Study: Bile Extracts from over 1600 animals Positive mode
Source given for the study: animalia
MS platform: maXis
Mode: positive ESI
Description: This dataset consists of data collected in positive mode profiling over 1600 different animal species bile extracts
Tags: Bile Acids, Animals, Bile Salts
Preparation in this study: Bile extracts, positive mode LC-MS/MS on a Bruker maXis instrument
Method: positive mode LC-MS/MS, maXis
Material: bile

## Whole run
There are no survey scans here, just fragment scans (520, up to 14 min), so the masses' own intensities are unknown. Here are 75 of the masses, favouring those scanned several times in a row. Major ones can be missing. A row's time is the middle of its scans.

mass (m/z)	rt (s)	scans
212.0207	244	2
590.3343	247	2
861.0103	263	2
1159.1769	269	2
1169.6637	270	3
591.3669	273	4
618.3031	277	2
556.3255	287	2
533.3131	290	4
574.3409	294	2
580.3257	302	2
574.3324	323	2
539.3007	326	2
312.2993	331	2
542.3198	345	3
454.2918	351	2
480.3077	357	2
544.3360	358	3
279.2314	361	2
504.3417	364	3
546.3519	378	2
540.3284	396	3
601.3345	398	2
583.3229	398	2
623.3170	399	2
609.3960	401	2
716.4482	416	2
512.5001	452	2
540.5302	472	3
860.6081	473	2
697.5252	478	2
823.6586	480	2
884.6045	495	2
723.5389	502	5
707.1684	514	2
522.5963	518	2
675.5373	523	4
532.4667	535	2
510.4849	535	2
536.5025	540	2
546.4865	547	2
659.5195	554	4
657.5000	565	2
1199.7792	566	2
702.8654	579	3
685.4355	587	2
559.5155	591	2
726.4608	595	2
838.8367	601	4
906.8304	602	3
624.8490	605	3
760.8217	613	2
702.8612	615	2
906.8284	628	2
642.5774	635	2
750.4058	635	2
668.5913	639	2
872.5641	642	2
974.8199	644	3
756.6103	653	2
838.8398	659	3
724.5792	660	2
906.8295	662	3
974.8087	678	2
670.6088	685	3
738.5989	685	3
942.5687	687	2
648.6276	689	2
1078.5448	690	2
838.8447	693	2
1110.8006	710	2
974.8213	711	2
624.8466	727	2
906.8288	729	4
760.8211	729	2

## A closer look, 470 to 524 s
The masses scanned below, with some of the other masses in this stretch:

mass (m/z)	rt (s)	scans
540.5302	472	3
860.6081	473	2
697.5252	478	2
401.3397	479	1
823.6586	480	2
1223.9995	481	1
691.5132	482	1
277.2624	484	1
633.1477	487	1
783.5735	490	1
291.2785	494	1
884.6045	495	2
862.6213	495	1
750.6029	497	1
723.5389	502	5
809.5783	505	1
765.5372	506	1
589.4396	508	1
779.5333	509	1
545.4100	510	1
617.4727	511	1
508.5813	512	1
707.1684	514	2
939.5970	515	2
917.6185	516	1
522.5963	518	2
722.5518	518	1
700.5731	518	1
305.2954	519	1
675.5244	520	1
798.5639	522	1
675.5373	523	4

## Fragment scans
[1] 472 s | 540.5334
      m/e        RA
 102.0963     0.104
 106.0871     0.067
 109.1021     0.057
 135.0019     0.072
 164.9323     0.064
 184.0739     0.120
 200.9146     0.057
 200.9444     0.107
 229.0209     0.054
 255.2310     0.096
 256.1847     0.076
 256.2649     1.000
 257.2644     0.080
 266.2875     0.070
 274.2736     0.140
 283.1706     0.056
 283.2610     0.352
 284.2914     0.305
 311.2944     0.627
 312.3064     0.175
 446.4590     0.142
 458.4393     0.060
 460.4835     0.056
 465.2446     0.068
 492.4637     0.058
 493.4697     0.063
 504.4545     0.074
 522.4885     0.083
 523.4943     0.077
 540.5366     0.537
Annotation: Tentative composition C34H70NO3+. This scan alone may not settle the call.

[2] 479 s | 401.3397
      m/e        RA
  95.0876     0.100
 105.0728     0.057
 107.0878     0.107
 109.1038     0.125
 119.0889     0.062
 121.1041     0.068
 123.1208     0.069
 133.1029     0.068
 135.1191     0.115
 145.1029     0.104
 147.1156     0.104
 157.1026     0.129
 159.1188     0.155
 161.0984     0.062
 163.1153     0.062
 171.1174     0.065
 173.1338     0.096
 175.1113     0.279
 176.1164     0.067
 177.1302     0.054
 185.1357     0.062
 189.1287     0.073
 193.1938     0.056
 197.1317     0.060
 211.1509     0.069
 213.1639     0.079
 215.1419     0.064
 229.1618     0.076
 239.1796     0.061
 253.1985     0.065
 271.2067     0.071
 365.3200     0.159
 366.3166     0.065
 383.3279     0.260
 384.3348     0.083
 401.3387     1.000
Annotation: The ion is C27H45O2+. This scan alone may not settle the call.

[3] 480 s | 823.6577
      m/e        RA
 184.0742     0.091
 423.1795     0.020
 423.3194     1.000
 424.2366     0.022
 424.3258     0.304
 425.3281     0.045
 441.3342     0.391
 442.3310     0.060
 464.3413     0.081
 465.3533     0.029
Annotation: The ion is C54H88NaO4+.

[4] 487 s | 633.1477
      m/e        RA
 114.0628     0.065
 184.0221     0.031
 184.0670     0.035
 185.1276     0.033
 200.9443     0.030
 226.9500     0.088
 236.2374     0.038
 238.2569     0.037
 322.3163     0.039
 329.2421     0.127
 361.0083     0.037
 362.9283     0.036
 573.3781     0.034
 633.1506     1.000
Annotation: Reads as siloxane background ion. This scan alone may not settle the call.

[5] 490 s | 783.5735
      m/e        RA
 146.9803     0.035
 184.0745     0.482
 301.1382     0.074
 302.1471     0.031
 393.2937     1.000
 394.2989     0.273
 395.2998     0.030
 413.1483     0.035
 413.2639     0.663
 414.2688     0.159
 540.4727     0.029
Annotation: Tentatively the lipid PC 36:4 (C44H80NO8P, [M+H]+). What was isolated is the M+1 isotope of that ion.

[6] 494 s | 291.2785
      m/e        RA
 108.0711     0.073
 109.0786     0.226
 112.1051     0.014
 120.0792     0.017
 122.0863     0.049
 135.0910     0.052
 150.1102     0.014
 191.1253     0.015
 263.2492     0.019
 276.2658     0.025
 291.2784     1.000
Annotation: The ion is C19H35N2+. This scan alone may not settle the call.

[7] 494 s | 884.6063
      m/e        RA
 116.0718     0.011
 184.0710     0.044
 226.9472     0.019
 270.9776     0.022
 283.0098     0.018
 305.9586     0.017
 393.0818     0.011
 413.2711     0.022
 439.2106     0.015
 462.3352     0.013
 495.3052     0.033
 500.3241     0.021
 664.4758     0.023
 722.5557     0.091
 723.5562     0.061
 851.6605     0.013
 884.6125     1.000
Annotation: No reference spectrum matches. No confident formula. Neutral losses: C6H10O5 to 722.5557. Fragments with one fitting formula: 116.0718 C5H10NO2+.

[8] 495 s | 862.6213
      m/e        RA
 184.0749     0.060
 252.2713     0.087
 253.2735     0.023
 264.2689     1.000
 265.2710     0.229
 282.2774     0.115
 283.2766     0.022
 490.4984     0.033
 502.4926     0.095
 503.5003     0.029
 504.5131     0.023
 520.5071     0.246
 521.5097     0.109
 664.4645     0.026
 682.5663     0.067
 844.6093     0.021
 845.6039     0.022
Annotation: Assigned ions: 520.5071 C34H66NO2+, 282.2774 C18H36NO+, 264.2689 C18H34N+, 252.2713 C17H34N+. [M+H]+ of Hex2Cer 18:1;O2/16:0, C46H87NO13; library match, given at the level the spectrum supports.

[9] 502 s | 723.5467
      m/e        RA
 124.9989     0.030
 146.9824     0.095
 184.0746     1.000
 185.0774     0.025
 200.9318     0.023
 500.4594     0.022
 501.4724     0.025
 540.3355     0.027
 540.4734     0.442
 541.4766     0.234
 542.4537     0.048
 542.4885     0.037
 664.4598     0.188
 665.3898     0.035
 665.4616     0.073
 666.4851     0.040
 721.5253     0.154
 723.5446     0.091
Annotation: Tentatively the lipid SM 36:5;O2 (C41H75N2O6P, [M+H]+).

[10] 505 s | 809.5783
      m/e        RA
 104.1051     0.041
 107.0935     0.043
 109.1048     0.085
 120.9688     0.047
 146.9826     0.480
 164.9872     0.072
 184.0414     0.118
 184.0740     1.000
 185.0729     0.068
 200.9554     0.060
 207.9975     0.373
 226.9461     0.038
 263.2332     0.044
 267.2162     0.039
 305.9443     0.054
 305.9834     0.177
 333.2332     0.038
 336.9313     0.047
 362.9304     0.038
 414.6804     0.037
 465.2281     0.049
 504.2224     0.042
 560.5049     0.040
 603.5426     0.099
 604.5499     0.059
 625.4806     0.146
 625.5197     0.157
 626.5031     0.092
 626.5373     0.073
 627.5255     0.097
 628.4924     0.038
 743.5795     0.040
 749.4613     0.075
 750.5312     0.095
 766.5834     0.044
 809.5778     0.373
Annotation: Assigned ions: 263.2332 C13H31N2O3+, 184.0740 C5H15NO4P+, 184.0414 C11H6NO2+, 120.9688 C2H2O4P+. Tentative composition C45H82N2O8P+.

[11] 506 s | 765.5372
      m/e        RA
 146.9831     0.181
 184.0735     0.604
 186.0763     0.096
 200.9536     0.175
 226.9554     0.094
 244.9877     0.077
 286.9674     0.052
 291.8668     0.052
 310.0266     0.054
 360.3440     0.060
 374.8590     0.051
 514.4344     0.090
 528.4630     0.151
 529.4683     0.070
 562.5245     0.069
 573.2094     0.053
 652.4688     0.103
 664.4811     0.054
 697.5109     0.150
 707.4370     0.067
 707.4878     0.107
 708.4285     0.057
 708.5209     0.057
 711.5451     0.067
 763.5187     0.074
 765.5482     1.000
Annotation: Fragments: 184.0735 C5H15NO4P+, 146.9831 C4H4O4P+. Likely the lipid PS 33:1 (C39H74NO10P, [M+NH4]+).

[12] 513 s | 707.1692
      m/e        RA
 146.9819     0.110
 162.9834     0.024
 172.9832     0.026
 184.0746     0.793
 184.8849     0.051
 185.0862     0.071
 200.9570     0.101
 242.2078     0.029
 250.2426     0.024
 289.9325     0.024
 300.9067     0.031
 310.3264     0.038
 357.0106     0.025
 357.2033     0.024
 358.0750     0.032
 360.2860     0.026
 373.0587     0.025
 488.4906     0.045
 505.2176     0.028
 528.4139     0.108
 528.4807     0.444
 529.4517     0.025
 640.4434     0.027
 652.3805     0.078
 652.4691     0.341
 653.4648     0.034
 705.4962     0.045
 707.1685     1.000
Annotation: Reads as siloxane background ion. This scan alone may not settle the call.

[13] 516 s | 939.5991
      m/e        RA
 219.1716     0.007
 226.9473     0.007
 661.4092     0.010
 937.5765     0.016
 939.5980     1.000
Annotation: Tentative composition C49H89NaO13P+. This scan alone may not settle the call.

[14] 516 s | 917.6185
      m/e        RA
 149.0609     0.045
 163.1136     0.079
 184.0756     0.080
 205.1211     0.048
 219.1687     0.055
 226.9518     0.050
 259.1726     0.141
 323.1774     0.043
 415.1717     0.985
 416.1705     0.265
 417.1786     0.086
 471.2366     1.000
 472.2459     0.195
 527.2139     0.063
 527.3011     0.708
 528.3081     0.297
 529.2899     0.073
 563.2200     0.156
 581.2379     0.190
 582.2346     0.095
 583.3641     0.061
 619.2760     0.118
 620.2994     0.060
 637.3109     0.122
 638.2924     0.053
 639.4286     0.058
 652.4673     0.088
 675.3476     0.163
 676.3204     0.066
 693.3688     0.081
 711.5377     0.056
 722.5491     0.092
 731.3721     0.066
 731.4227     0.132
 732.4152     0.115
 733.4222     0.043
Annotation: [M+H]+ of C56H84O10; best candidate, uncertain: CC(C)(C)c1cc(CCC(=O)OCC(CO)(COC(=O)CCc2cc(C(C)(C)C)c(O)c(C(C)(C)C)c2)COC(=O)CCc2cc(C(C)(C)C)c(O)c(C(C)(C)C)c2)cc(C(C)(C)C)c1O. This scan alone may not settle the call.
Possible structures for C56H84O10 [M+H]+ (probability):
  CC(C)(C)c1cc(CCC(=O)OCC(CO)(COC(=O)CCc2cc(C(C)(C)C)c(O)c(C(C)(C)C)c2)COC(=O)CCc2cc(C(C)(C)C)c(O)c(C(C)(C)C)c2)cc(C(C)(C)C)c1O: 0.64
  none of these: 0.36

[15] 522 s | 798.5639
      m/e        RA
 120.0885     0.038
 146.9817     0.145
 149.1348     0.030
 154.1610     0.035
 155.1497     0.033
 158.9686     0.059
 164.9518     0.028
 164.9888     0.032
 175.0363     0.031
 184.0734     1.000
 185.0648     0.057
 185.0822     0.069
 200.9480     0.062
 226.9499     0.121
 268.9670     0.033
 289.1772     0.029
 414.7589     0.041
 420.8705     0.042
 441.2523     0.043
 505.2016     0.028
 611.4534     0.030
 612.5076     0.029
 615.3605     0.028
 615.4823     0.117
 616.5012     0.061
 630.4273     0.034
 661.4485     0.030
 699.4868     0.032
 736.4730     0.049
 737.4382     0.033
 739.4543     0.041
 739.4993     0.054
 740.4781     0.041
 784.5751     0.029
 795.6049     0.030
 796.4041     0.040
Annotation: Fragments: 739.4993 C41H72O9P+, 185.0822 C9H13O4+, 184.0734 C5H15NO4P+, 158.9686 CH4O7P+. C44H81NO9P+; most likely C44H80NO9P as [M+H]+. No structure assigned.

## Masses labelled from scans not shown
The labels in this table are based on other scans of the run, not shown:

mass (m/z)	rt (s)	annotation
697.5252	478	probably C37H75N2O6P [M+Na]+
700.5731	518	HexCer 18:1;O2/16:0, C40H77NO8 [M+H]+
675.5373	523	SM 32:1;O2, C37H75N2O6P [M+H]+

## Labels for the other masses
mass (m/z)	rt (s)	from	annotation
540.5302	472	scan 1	tentatively C34H70NO3+
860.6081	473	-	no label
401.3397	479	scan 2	probably C27H45O2+
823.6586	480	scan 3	probably C54H88NaO4+
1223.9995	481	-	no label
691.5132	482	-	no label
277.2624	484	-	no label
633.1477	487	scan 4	probably a siloxane background ion
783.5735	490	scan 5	perhaps an isotope peak of C44H81NO8P+
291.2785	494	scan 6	probably C19H35N2+
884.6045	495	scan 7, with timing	probably [M+Na]+ of the molecule that gives 862.6213 (putatively Hex2Cer 18:1;O2/16:0)
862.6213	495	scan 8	putatively Hex2Cer 18:1;O2/16:0, C46H87NO13 [M+H]+
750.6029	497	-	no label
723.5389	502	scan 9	tentatively SM 36:5;O2, C41H75N2O6P [M+H]+
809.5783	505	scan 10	tentatively C45H82N2O8P+
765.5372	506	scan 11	likely PS 33:1, C39H74NO10P [M+NH4]+
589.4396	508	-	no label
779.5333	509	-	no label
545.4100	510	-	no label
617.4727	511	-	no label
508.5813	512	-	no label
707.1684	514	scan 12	probably a siloxane background ion
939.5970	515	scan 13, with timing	tentatively C49H89NaO13P+, though it may just be [M+Na]+ of the molecule that gives 917.6185 (C56H84O10), usually a lab contaminant
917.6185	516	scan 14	tentatively CC(C)(C)c1cc(CCC(=O)OCC(CO)(COC(=O)CCc2cc(C(C)(C)C)c(O)c(C(C)(C)C)c2)COC(=O)CCc2cc(C(C)(C)C)c(O)c(C(C)(C)C)c2)cc(C(C)(C)C)c1O, C56H84O10 [M+H]+, usually a lab contaminant
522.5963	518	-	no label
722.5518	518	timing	probably [M+Na]+ of the molecule that gives 700.5731 (HexCer 18:1;O2/16:0)
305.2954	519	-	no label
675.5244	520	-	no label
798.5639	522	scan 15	probably C44H80NO9P [M+H]+

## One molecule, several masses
- At 495 s, 2 masses probably come from one molecule, putatively Hex2Cer 18:1;O2/16:0 (C46H87NO13): 862.6213 [M+H]+ and 884.6045 [M+Na]+.
- At 518 s, 2 masses probably come from one molecule, HexCer 18:1;O2/16:0 (C40H77NO8): 700.5731 [M+H]+ and 722.5518 [M+Na]+.